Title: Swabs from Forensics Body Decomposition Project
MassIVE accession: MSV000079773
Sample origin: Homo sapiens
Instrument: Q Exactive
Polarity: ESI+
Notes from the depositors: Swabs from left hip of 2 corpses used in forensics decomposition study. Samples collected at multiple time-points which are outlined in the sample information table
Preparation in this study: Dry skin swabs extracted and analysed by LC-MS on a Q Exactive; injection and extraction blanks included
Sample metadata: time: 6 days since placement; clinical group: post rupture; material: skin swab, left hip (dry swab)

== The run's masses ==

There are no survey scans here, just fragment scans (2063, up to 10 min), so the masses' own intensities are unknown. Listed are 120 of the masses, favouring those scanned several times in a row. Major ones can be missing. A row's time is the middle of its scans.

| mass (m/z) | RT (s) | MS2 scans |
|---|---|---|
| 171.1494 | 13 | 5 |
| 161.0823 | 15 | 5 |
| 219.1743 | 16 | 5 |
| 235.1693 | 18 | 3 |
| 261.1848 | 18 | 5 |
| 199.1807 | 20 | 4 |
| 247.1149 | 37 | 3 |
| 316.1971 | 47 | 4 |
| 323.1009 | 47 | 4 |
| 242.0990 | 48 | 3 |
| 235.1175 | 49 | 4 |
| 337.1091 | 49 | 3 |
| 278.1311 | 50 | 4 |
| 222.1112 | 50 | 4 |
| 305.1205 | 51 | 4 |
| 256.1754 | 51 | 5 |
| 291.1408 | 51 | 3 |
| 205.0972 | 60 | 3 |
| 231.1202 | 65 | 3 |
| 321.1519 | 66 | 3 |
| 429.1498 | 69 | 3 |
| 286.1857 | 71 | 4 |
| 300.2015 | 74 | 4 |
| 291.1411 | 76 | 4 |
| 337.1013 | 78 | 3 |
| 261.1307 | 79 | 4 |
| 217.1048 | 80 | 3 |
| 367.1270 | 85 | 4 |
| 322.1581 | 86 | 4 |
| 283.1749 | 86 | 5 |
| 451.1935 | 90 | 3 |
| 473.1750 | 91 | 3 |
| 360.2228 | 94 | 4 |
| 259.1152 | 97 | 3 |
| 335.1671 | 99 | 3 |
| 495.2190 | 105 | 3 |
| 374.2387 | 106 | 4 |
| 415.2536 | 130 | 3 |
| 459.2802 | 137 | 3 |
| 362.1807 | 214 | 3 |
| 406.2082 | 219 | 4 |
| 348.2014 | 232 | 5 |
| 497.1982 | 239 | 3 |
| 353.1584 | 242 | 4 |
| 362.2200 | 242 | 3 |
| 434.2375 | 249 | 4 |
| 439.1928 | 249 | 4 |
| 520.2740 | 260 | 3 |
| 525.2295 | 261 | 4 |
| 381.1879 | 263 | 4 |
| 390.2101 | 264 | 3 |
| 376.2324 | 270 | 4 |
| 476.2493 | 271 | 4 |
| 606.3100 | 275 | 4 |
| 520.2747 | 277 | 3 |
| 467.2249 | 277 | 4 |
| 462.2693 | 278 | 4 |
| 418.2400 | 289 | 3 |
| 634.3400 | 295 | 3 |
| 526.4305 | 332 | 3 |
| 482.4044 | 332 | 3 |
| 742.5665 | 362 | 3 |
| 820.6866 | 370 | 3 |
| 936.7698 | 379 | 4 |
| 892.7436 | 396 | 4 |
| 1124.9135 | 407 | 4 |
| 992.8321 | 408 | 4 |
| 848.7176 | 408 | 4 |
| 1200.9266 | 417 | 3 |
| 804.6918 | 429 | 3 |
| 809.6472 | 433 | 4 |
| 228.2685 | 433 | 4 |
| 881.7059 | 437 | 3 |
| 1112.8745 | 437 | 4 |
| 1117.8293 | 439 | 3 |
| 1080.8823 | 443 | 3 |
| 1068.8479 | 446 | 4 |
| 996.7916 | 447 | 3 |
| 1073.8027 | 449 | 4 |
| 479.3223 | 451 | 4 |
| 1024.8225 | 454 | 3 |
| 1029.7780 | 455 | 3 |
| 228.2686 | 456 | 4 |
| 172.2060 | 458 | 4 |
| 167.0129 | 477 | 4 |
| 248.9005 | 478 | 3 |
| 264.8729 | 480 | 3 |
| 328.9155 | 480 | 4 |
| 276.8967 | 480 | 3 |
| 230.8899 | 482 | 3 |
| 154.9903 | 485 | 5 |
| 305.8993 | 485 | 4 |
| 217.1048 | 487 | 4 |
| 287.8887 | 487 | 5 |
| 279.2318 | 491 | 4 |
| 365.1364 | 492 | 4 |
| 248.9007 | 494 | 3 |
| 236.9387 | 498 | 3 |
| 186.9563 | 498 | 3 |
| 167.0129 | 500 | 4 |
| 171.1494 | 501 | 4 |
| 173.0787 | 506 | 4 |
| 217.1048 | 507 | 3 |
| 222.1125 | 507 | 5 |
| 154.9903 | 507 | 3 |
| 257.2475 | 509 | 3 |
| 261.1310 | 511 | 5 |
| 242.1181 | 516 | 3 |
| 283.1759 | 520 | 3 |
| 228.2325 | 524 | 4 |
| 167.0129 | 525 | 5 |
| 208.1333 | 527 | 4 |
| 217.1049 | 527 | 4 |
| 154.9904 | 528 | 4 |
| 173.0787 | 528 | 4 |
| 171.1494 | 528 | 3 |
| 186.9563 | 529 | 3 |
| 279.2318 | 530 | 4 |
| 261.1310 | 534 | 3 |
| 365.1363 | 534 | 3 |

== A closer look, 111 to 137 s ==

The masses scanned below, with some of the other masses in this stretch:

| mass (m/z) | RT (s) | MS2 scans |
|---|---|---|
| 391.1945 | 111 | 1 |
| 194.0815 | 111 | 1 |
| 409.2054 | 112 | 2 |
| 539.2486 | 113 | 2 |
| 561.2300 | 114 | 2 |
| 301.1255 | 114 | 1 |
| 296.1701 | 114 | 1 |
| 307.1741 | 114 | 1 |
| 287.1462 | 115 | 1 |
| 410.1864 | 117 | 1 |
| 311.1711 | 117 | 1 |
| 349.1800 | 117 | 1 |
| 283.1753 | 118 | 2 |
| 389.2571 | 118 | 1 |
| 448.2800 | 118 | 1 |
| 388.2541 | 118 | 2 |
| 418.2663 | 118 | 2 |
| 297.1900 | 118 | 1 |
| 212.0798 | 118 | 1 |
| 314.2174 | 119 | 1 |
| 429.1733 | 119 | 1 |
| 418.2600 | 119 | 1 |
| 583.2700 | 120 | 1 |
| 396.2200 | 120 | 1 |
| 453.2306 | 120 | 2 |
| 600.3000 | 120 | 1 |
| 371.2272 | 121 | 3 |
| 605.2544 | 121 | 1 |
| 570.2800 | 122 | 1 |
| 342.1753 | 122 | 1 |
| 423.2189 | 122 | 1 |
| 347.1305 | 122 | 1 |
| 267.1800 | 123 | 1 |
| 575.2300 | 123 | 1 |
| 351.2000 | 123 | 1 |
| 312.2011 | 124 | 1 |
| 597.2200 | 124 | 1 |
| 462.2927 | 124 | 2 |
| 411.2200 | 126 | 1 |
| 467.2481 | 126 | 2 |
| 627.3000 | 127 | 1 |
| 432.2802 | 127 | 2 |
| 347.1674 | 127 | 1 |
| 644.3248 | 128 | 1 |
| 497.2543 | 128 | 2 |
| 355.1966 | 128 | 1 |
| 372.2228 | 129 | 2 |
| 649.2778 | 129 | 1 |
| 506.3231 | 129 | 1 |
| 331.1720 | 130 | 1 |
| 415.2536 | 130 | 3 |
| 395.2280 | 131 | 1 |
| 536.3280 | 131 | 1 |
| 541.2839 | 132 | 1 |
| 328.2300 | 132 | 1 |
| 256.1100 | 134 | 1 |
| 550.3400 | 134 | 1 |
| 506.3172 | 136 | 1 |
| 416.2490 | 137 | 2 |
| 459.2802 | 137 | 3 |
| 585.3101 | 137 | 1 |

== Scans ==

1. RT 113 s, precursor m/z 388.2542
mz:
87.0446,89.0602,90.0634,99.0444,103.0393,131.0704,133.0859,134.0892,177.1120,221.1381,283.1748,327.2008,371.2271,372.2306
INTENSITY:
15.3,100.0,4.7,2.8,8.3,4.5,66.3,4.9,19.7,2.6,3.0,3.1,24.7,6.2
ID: [M+NH4]+ of C16H34O9, probably Octaethylene glycol, OCCOCCOCCOCCOCCOCCOCCOCCO. Estimated probability 0.89. Class: Organooxygen compounds.
Annotated peaks:
371.2271 C16H35O9+
131.0704 C6H11O3+
103.0393 C4H7O3+
89.0602 C4H9O2+
87.0446 C4H7O2+
Chance of each structure for C16H34O9 [M+NH4]+:
Octaethylene glycol, OCCOCCOCCOCCOCCOCCOCCOCCO (89%)
something else (11%)

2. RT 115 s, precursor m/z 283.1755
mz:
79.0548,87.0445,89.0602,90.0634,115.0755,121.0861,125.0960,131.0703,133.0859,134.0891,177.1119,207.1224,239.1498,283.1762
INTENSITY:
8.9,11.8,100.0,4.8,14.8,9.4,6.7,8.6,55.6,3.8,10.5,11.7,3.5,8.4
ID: C12H26O7, [M+H]+: Hexaethylene glycol or an isomer (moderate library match). OCCOCCOCCOCCOCCOCCO. Belongs to Organic oxygen compounds > Organooxygen compounds.
Annotated peaks:
283.1762 precursor
239.1498 C10H23O6+
89.0602 C4H9O2+
87.0445 C4H7O2+

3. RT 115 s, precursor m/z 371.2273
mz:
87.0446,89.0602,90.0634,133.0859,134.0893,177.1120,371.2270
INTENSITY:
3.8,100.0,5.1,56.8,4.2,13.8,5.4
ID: Appears at about the same time as scan 1, and the two masses fit one molecule, C16H34O9, as [M+NH4]+ there and [M+H]+ here. So this ion is probably C16H35O9+.
Annotated peaks:
371.2270 precursor
89.0602 C4H9O2+

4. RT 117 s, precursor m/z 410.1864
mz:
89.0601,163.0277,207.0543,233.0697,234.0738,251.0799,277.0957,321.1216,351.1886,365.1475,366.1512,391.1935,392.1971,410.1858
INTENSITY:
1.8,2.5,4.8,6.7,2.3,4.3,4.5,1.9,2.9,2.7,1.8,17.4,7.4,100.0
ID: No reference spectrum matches. No confident formula. By mass alone: 89.0601 C4H9O2+.

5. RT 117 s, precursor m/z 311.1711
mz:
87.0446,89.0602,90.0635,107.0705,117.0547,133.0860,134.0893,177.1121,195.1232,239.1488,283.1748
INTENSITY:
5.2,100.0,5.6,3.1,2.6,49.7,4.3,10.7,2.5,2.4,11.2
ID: [M+H]+ of C13H26O8; best candidate, uncertain: O=COCCOCCOCCOCCOCCOCCO. Estimated probability 0.70.
Annotated peaks:
283.1748 C12H27O7+
89.0602 C4H9O2+
87.0446 C4H7O2+
Chance of each structure for C13H26O8 [M+H]+:
O=COCCOCCOCCOCCOCCOCCO (70%)
something else (30%)

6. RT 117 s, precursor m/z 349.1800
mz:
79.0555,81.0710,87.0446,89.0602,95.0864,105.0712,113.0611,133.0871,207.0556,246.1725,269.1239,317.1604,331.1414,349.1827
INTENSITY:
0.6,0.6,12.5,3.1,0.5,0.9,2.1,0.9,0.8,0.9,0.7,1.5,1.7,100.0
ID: [M+Na]+ of C14H30O8, probably heptaethylene glycol, OCCOCCOCCOCCOCCOCCOCCO. Estimated probability 0.83. Class: Organooxygen compounds. Another ion of the same compound would help confirm this.
Annotated peaks:
349.1827 precursor
317.1604 C13H26NaO7+
269.1239 C10H21O8+
113.0611 C6H9O2+
105.0712 C8H9+
95.0864 C7H11+
89.0602 C4H9O2+
87.0446 C4H7O2+
81.0710 C6H9+
79.0555 C6H7+

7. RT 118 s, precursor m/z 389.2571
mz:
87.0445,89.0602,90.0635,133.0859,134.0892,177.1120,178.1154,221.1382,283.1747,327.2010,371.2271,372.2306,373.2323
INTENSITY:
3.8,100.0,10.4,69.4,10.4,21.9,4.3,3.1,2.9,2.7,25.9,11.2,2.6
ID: Tentative composition C16H38NO9+. The selected precursor is its M+1 isotope peak. Estimated probability 0.55.

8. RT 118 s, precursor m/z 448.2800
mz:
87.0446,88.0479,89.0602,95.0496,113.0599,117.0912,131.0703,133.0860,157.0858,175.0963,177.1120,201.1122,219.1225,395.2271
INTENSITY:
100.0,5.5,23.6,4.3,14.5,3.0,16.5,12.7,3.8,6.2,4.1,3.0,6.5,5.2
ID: Tentative composition C18H42NO11+. Estimated probability 0.66.
Annotated peaks:
395.2271 C18H35O9+
219.1225 C10H19O5+
175.0963 C8H15O4+
131.0703 C6H11O3+
113.0599 C6H9O2+
95.0496 C6H7O+
89.0602 C4H9O2+
87.0446 C4H7O2+

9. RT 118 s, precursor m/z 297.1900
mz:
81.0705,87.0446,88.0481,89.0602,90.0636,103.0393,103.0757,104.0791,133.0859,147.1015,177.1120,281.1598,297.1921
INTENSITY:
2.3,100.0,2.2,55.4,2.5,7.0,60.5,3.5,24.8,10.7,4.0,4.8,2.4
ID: [M+H]+ of C13H28O7; best candidate, uncertain: hexaethylene glycol monomethyl ether, COCCOCCOCCOCCOCCOCCO. Estimated probability 0.65. Class: Organooxygen compounds.
Annotated peaks:
297.1921 precursor
281.1598 C12H25O7+
147.1015 C7H15O3+
103.0757 C5H11O2+
103.0393 C4H7O3+
89.0602 C4H9O2+
87.0446 C4H7O2+
Chance of each structure for C13H28O7 [M+H]+:
hexaethylene glycol monomethyl ether, COCCOCCOCCOCCOCCOCCO (65%)
something else (35%)

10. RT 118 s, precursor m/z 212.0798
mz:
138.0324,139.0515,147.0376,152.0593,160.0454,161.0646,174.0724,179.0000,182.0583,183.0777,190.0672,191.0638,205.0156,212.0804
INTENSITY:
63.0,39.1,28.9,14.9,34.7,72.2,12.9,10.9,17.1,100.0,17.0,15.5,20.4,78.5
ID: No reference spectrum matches. No confident formula. Mass differences fit C2H4O2 to 152.0593.

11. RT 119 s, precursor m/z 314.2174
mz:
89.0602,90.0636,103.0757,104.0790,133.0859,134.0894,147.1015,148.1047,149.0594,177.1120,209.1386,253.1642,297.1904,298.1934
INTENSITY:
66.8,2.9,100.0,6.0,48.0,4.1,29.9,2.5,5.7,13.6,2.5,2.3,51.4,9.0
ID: Appears at about the same time as scan 9, and the two masses fit one molecule, C13H28O7, as [M+H]+ there and [M+NH4]+ here. The ion is then C13H32NO7+.
Annotated peaks:
297.1904 C13H29O7+
149.0594 C9H9O2+
147.1015 C7H15O3+
103.0757 C5H11O2+
89.0602 C4H9O2+
Chance of each structure for C13H28O7 [M+NH4]+:
hexaethylene glycol monomethyl ether, COCCOCCOCCOCCOCCOCCO (20%)
something else (80%)

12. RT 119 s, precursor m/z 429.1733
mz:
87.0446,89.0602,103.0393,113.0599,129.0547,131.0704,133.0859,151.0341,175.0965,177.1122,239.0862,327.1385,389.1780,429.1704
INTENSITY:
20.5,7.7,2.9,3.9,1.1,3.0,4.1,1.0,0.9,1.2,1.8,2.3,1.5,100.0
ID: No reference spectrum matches. Ranked ion formulas (unconfirmed): C15H29N2O12+, score 0.11. By mass alone: 89.0602 C4H9O2+, 87.0446 C4H7O2+. Commonly read as 89.0602 (polyethylene glycol unit), though other structures fit.

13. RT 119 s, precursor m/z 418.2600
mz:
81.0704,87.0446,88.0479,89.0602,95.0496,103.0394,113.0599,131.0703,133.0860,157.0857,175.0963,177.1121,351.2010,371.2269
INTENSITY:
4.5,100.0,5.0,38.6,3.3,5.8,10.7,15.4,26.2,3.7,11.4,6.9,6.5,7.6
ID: Tentatively COC(O)COCCOCCOCCOCCOCCOCCOCCO or a related isomer (C17H36O10, [M+NH4]+). Estimated probability 0.50.
Annotated peaks:
371.2269 C16H35O9+
351.2010 C16H31O8+
175.0963 C8H15O4+
131.0703 C6H11O3+
113.0599 C6H9O2+
103.0394 C4H7O3+
89.0602 C4H9O2+
87.0446 C4H7O2+
81.0704 C6H9+
Chance of each structure for C17H36O10 [M+NH4]+:
COC(O)COCCOCCOCCOCCOCCOCCOCCO (17%)
something else (83%)

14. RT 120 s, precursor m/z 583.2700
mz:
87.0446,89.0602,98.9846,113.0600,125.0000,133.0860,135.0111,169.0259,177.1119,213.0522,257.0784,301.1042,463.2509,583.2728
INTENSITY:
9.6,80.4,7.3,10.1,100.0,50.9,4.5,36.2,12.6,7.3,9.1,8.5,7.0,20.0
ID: Ion C22H48O15P+, likely [M+H]+ of C22H47O15P; structure open. Estimated probability 0.94.
Annotated peaks:
583.2728 precursor
301.1042 C10H22O8P+
257.0784 C8H18O7P+
213.0522 C6H14O6P+
169.0259 C4H10O5P+
125.0000 C2H6O4P+
113.0600 C6H9O2+
98.9846 H4O4P+
89.0602 C4H9O2+
87.0446 C4H7O2+
Chance of each structure for C22H47O15P [M+H]+:
O=P(O)(O)OCCOCCOCCOCCOCCOCCOCCOCCOCCOCCOCCO (in silico) (20%)
something else (80%)

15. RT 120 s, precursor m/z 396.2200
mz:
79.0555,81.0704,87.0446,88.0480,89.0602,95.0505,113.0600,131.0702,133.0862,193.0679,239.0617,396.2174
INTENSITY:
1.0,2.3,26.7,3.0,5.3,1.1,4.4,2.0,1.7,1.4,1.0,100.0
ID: Tentative composition C24H30NO4+. Estimated probability 0.69.
Annotated peaks:
396.2174 precursor
131.0702 C6H11O3+
113.0600 C6H9O2+
95.0505 C6H7O+
87.0446 C4H7O2+
81.0704 C6H9+

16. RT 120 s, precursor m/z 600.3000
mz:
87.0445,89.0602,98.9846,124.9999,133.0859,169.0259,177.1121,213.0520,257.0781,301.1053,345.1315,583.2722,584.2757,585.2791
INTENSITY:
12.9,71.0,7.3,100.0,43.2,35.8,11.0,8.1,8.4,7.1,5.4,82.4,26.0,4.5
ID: Comes out with scan 14, and the two masses fit one molecule, C22H47O15P, as [M+H]+ there and [M+NH4]+ here. So this ion is probably C22H51NO15P+.
Annotated peaks:
583.2722 C22H48O15P+
257.0781 C8H18O7P+
213.0520 C6H14O6P+
169.0259 C4H10O5P+
124.9999 C2H6O4P+
98.9846 H4O4P+
89.0602 C4H9O2+
87.0445 C4H7O2+
Chance of each structure for C22H47O15P [M+NH4]+:
O=P(O)(O)OCCOCCOCCOCCOCCOCCOCCOCCOCCOCCOCCO (in silico) (20%)
something else (80%)

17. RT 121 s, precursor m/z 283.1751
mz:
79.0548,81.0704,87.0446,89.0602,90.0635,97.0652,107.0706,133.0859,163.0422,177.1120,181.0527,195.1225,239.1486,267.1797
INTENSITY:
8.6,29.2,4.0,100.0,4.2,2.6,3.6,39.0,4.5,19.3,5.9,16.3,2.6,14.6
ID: [M+H]+ of C12H26O7. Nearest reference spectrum Hexaethylene glycol, OCCOCCOCCOCCOCCOCCO; the fit is partial, so an isomer is as likely. Class: Organooxygen compounds.
Annotated peaks:
239.1486 C10H23O6+
195.1225 C8H19O5+
89.0602 C4H9O2+
87.0446 C4H7O2+

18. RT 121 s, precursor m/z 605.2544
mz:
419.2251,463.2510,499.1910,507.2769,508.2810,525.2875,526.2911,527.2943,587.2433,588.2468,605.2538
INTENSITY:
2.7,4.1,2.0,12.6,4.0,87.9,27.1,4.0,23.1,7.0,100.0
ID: Appears at about the same time as scan 14, and together they fit one molecule, C22H47O15P, as [M+H]+ there and [M+Na]+ here. So this ion is probably C22H47NaO15P+.
Annotated peaks:
605.2538 precursor
587.2433 C22H45NaO14P+
525.2875 C22H46NaO12+
507.2769 C22H44NaO11+
463.2510 C20H40NaO10+
Chance of each structure for C22H47O15P [M+Na]+:
O=P(O)(O)OCCOCCOCCOCCOCCOCCOCCOCCOCCOCCOCCO (in silico) (15%)
something else (85%)

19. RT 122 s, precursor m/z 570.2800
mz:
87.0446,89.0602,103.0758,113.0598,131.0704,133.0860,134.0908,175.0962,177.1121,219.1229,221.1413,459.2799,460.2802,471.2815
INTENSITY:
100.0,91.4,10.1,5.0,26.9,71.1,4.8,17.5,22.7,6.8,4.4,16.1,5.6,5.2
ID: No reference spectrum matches. Ranked ion formulas (unconfirmed): C30H40N3O8+, score 0.31. By mass alone: 89.0602 C4H9O2+, 87.0446 C4H7O2+. Commonly read as 89.0602 (polyethylene glycol unit), though other structures fit.

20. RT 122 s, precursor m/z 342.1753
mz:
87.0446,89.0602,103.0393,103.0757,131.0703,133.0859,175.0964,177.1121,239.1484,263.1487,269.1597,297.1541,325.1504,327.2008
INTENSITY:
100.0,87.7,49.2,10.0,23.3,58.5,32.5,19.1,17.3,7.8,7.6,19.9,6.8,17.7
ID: Tentative composition C13H28NO9+. Estimated probability 0.55.
Annotated peaks:
325.1504 C13H25O9+
297.1541 C12H25O8+
269.1597 C11H25O7+
263.1487 C12H23O6+
239.1484 C10H23O6+
175.0964 C8H15O4+
131.0703 C6H11O3+
103.0757 C5H11O2+
103.0393 C4H7O3+
89.0602 C4H9O2+
87.0446 C4H7O2+

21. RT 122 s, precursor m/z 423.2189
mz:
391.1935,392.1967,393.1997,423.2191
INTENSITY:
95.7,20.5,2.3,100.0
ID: Ion C17H36NaO10+, likely [M+Na]+ of C17H36O10; structure open. Another ion of the same compound would help confirm this. Estimated probability 0.72.
Annotated peaks:
423.2191 precursor
391.1935 C16H32NaO9+

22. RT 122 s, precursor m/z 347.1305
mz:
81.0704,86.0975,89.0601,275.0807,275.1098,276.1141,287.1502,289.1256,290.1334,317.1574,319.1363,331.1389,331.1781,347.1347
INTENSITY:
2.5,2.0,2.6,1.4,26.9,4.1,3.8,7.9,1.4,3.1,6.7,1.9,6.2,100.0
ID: Ion C13H24NaO9+, likely [M+Na]+ of C13H24O9; structure open. This scan alone may not settle the call. Estimated probability 0.90.
Annotated peaks:
347.1347 precursor
319.1363 C12H24NaO8+
275.1098 C10H20NaO7+
89.0601 C4H9O2+
81.0704 C6H9+

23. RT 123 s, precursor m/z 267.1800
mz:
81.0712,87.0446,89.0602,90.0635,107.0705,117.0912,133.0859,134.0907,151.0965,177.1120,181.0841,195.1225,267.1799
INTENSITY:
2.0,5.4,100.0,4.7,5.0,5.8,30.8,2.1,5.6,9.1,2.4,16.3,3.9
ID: Ion C12H27O6+, likely [M+H]+ of C12H26O6; structure open. Estimated probability 0.93. Class: Organooxygen compounds.
Annotated peaks:
267.1799 precursor
195.1225 C8H19O5+
151.0965 C6H15O4+
117.0912 C6H13O2+
107.0705 C4H11O3+
89.0602 C4H9O2+
87.0446 C4H7O2+

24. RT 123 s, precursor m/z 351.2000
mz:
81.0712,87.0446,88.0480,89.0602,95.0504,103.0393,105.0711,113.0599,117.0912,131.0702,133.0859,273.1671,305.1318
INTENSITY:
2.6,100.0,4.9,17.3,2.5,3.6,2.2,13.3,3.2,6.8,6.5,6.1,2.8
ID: Ion C16H31O8+, likely [M+H]+ of C16H30O8; structure open. Estimated probability 0.83.
Annotated peaks:
131.0702 C6H11O3+
113.0599 C6H9O2+
89.0602 C4H9O2+
87.0446 C4H7O2+

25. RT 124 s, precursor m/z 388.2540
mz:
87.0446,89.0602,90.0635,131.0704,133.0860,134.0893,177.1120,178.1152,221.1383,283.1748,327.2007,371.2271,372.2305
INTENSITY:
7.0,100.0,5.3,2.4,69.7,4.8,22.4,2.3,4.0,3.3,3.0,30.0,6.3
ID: Best structure, with high confidence: Octaethylene glycol, OCCOCCOCCOCCOCCOCCOCCOCCO (C16H34O9, [M+NH4]+). Estimated probability 0.90. Class: Organooxygen compounds.
Annotated peaks:
371.2271 C16H35O9+
89.0602 C4H9O2+
87.0446 C4H7O2+
Chance of each structure for C16H34O9 [M+NH4]+:
Octaethylene glycol, OCCOCCOCCOCCOCCOCCOCCOCCO (90%)
something else (10%)

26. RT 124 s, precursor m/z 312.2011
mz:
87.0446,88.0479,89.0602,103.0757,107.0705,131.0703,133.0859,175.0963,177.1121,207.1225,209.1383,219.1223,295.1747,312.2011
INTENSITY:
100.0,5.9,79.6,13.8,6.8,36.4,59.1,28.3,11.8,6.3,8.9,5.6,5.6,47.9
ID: Ion C13H30NO7+, likely [M+NH4]+ of C13H26O7; structure open. Estimated probability 0.79.
Annotated peaks:
312.2011 precursor
295.1747 C13H27O7+
219.1223 C10H19O5+
209.1383 C9H21O5+
207.1225 C9H19O5+
131.0703 C6H11O3+
107.0705 C4H11O3+
103.0757 C5H11O2+
89.0602 C4H9O2+
87.0446 C4H7O2+
Chance of each structure for C13H26O7 [M+NH4]+:
COCCOCCOCCOCCOCCC(=O)OC (29%)
OCCOCCOCCOCCOCCOCC1CO1 (4%)
COCCOCCOCCOCCOCCOCC=O (4%)
something else (63%)

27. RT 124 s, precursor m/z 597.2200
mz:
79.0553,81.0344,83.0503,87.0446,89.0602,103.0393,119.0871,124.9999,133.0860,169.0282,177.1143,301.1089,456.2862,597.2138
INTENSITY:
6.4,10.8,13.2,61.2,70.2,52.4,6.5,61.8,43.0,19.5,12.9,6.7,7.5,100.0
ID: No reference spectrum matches. No confident formula. By mass alone: 89.0602 C4H9O2+, 87.0446 C4H7O2+, 79.0553 C6H7+. Commonly read as 89.0602 (polyethylene glycol unit), though other structures fit.

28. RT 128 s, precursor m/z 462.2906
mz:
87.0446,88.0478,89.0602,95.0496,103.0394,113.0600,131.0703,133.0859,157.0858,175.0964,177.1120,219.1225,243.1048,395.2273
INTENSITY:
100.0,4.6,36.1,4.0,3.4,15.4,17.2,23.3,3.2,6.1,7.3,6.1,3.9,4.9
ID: Ion C19H44NO11+, likely [M+NH4]+ of C19H40O11; structure open. Estimated probability 0.75. Class: Organooxygen compounds.
Annotated peaks:
395.2273 C18H35O9+
219.1225 C10H19O5+
175.0964 C8H15O4+
131.0703 C6H11O3+
113.0600 C6H9O2+
95.0496 C6H7O+
89.0602 C4H9O2+
87.0446 C4H7O2+
Chance of each structure for C19H40O11 [M+NH4]+:
COC(O)COCCOCCOCCOCCOCCOCCOCCOCCO (18%)
OCCOCCOCCOCCOCCOCCOCCOCCOCCOCO (5%)
something else (77%)

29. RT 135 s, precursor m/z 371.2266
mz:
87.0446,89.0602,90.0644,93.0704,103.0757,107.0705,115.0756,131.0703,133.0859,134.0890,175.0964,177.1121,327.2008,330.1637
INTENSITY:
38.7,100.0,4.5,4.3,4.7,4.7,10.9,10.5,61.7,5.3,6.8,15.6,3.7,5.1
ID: This mass peaks at the same time as that of scan 1, and the two masses fit one molecule, C16H34O9, as [M+NH4]+ there and [M+H]+ here. [M+H]+ of C16H34O9, probably Octaethylene glycol, OCCOCCOCCOCCOCCOCCOCCOCCO. Estimated probability 0.74.
Annotated peaks:
175.0964 C8H15O4+
131.0703 C6H11O3+
115.0756 C6H11O2+
107.0705 C4H11O3+
103.0757 C5H11O2+
93.0704 C7H9+
89.0602 C4H9O2+
87.0446 C4H7O2+
Chance of each structure for C16H34O9 [M+H]+:
Octaethylene glycol, OCCOCCOCCOCCOCCOCCOCCOCCO (74%)
something else (26%)

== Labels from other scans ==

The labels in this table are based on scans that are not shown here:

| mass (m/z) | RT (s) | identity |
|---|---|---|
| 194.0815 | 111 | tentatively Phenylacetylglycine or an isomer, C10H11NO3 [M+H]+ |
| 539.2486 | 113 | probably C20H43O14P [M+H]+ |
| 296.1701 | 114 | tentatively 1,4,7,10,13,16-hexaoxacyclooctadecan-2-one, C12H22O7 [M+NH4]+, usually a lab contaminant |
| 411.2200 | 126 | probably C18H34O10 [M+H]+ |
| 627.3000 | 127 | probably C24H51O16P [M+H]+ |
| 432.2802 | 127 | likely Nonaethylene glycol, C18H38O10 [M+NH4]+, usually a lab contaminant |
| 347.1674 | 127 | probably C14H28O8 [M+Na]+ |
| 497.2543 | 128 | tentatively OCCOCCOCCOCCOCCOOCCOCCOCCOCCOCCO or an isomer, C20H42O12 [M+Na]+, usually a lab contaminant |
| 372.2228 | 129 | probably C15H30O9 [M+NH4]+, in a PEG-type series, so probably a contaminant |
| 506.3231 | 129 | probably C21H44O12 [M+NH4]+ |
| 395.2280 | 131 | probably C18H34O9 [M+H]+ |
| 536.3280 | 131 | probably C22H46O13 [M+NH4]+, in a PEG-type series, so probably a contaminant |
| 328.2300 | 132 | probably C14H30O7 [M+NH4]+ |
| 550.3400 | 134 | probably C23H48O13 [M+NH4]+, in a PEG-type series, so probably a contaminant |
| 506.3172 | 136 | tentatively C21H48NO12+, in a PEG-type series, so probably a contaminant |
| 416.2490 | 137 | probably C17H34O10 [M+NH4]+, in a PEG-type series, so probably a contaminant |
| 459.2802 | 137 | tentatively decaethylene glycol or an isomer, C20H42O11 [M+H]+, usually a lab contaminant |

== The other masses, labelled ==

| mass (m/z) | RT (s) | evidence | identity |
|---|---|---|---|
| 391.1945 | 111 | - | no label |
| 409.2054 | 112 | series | probably an ethoxylated polymer, in a series with steps of C2H4O |
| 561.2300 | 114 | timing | probably [M+Na]+ of the molecule that gives 539.2486 (C20H43O14P) |
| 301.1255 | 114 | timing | probably [M+Na]+ of the molecule that gives 296.1701 (tentatively 1,4,7,10,13,16-hexaoxacyclooctadecan-2-one), usually a lab contaminant |
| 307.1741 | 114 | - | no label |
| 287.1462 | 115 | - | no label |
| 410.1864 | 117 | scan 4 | no label |
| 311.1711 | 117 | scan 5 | tentatively O=COCCOCCOCCOCCOCCOCCO, C13H26O8 [M+H]+, usually a lab contaminant |
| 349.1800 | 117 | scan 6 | likely heptaethylene glycol, C14H30O8 [M+Na]+, usually a lab contaminant |
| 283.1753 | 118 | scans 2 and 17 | tentatively Hexaethylene glycol or an isomer, C12H26O7 [M+H]+, usually a lab contaminant |
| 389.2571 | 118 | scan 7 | perhaps an isotope peak of C16H38NO9+ |
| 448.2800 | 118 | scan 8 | tentatively C18H42NO11+ |
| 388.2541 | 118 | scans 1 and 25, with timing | probably [M+NH4]+ of the molecule that gives 371.2272 (likely Octaethylene glycol), usually a lab contaminant |
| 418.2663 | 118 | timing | probably [M+NH4]+ of the molecule that gives 423.2189 (C17H36O10), in a PEG-type series, so probably a contaminant |
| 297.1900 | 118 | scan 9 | tentatively hexaethylene glycol monomethyl ether, C13H28O7 [M+H]+, usually a lab contaminant |
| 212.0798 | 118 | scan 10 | no label |
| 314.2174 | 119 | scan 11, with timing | probably [M+NH4]+ of the molecule that gives 297.1900 (tentatively hexaethylene glycol monomethyl ether), usually a lab contaminant |
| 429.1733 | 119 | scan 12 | no label |
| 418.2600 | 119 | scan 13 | tentatively COC(O)COCCOCCOCCOCCOCCOCCOCCO or an isomer, C17H36O10 [M+NH4]+, usually a lab contaminant |
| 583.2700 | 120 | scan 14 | probably C22H47O15P [M+H]+ |
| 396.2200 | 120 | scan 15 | tentatively C24H30NO4+ |
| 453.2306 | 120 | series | probably an ethoxylated polymer, in a series with steps of C2H4O |
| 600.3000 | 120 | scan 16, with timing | probably [M+NH4]+ of the molecule that gives 583.2700 (C22H47O15P) |
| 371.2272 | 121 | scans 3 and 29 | likely Octaethylene glycol, C16H34O9 [M+H]+, usually a lab contaminant |
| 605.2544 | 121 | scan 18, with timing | probably [M+Na]+ of the molecule that gives 583.2700 (C22H47O15P) |
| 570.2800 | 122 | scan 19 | no label |
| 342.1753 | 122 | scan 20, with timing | probably [M+NH4]+ of the molecule that gives 347.1305 (C13H24O9) |
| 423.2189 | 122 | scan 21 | probably C17H36O10 [M+Na]+, in a PEG-type series, so probably a contaminant |
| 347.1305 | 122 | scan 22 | probably C13H24O9 [M+Na]+ |
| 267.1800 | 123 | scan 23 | probably C12H26O6 [M+H]+ |
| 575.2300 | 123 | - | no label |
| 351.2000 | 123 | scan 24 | probably C16H30O8 [M+H]+ |
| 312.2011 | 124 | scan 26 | probably C13H26O7 [M+NH4]+ |
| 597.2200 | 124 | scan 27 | no label |
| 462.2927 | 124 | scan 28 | probably C19H40O11 [M+NH4]+, in a PEG-type series, so probably a contaminant |
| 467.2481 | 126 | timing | probably [M+Na]+ of the molecule that gives 462.2927 (C19H40O11), in a PEG-type series, so probably a contaminant |
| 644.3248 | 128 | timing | probably [M+NH4]+ of the molecule that gives 627.3000 (C24H51O16P) |
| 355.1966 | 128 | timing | probably [M+H]+ of the molecule that gives 372.2228 (C15H30O9), in a PEG-type series, so probably a contaminant |
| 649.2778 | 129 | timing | probably [M+Na]+ of the molecule that gives 627.3000 (C24H51O16P) |
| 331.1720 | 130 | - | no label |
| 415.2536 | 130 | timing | probably [M+H]+ of the molecule that gives 432.2802 (likely Nonaethylene glycol), usually a lab contaminant |
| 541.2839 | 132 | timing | probably [M+Na]+ of the molecule that gives 536.3280 (C22H46O13), in a PEG-type series, so probably a contaminant |
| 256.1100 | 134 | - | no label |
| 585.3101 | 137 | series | probably an ethoxylated polymer, in a series with steps of C2H4O |

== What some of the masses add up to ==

- At 113 s, 2 masses probably come from one molecule, C20H43O14P: 539.2486 [M+H]+ and 561.2300 [M+Na]+.
- At 114 s, 2 masses probably come from one molecule, tentatively 1,4,7,10,13,16-hexaoxacyclooctadecan-2-one (C12H22O7), usually a lab contaminant: 296.1701 [M+NH4]+ and 301.1255 [M+Na]+.
- At 118 s, 2 masses probably come from one molecule, tentatively hexaethylene glycol monomethyl ether (C13H28O7), usually a lab contaminant: 297.1900 [M+H]+ and 314.2174 [M+NH4]+.
- At 120 s, 3 masses probably come from one molecule, C22H47O15P: 583.2700 [M+H]+, 605.2544 [M+Na]+ and 600.3000 [M+NH4]+.
- At 121 s, 2 masses probably come from one molecule, likely Octaethylene glycol (C16H34O9), usually a lab contaminant: 371.2272 [M+H]+ and 388.2541 [M+NH4]+.
- At 122 s, 2 masses probably come from one molecule, C17H36O10, in a PEG-type series, so probably a contaminant: 423.2189 [M+Na]+ and 418.2663 [M+NH4]+.
- At 122 s, 2 masses probably come from one molecule, C13H24O9: 347.1305 [M+Na]+ and 342.1753 [M+NH4]+.
- At 124 s, 2 masses probably come from one molecule, C19H40O11, in a PEG-type series, so probably a contaminant: 462.2927 [M+NH4]+ and 467.2481 [M+Na]+.
- At 127 s, 3 masses probably come from one molecule, C24H51O16P: 627.3000 [M+H]+, 649.2778 [M+Na]+ and 644.3248 [M+NH4]+.
- At 127 s, 2 masses probably come from one molecule, likely Nonaethylene glycol (C18H38O10), usually a lab contaminant: 432.2802 [M+NH4]+ and 415.2536 [M+H]+.
- At 129 s, 2 masses probably come from one molecule, C15H30O9, in a PEG-type series, so probably a contaminant: 372.2228 [M+NH4]+ and 355.1966 [M+H]+.
- At 131 s, 2 masses probably come from one molecule, C22H46O13, in a PEG-type series, so probably a contaminant: 536.3280 [M+NH4]+ and 541.2839 [M+Na]+.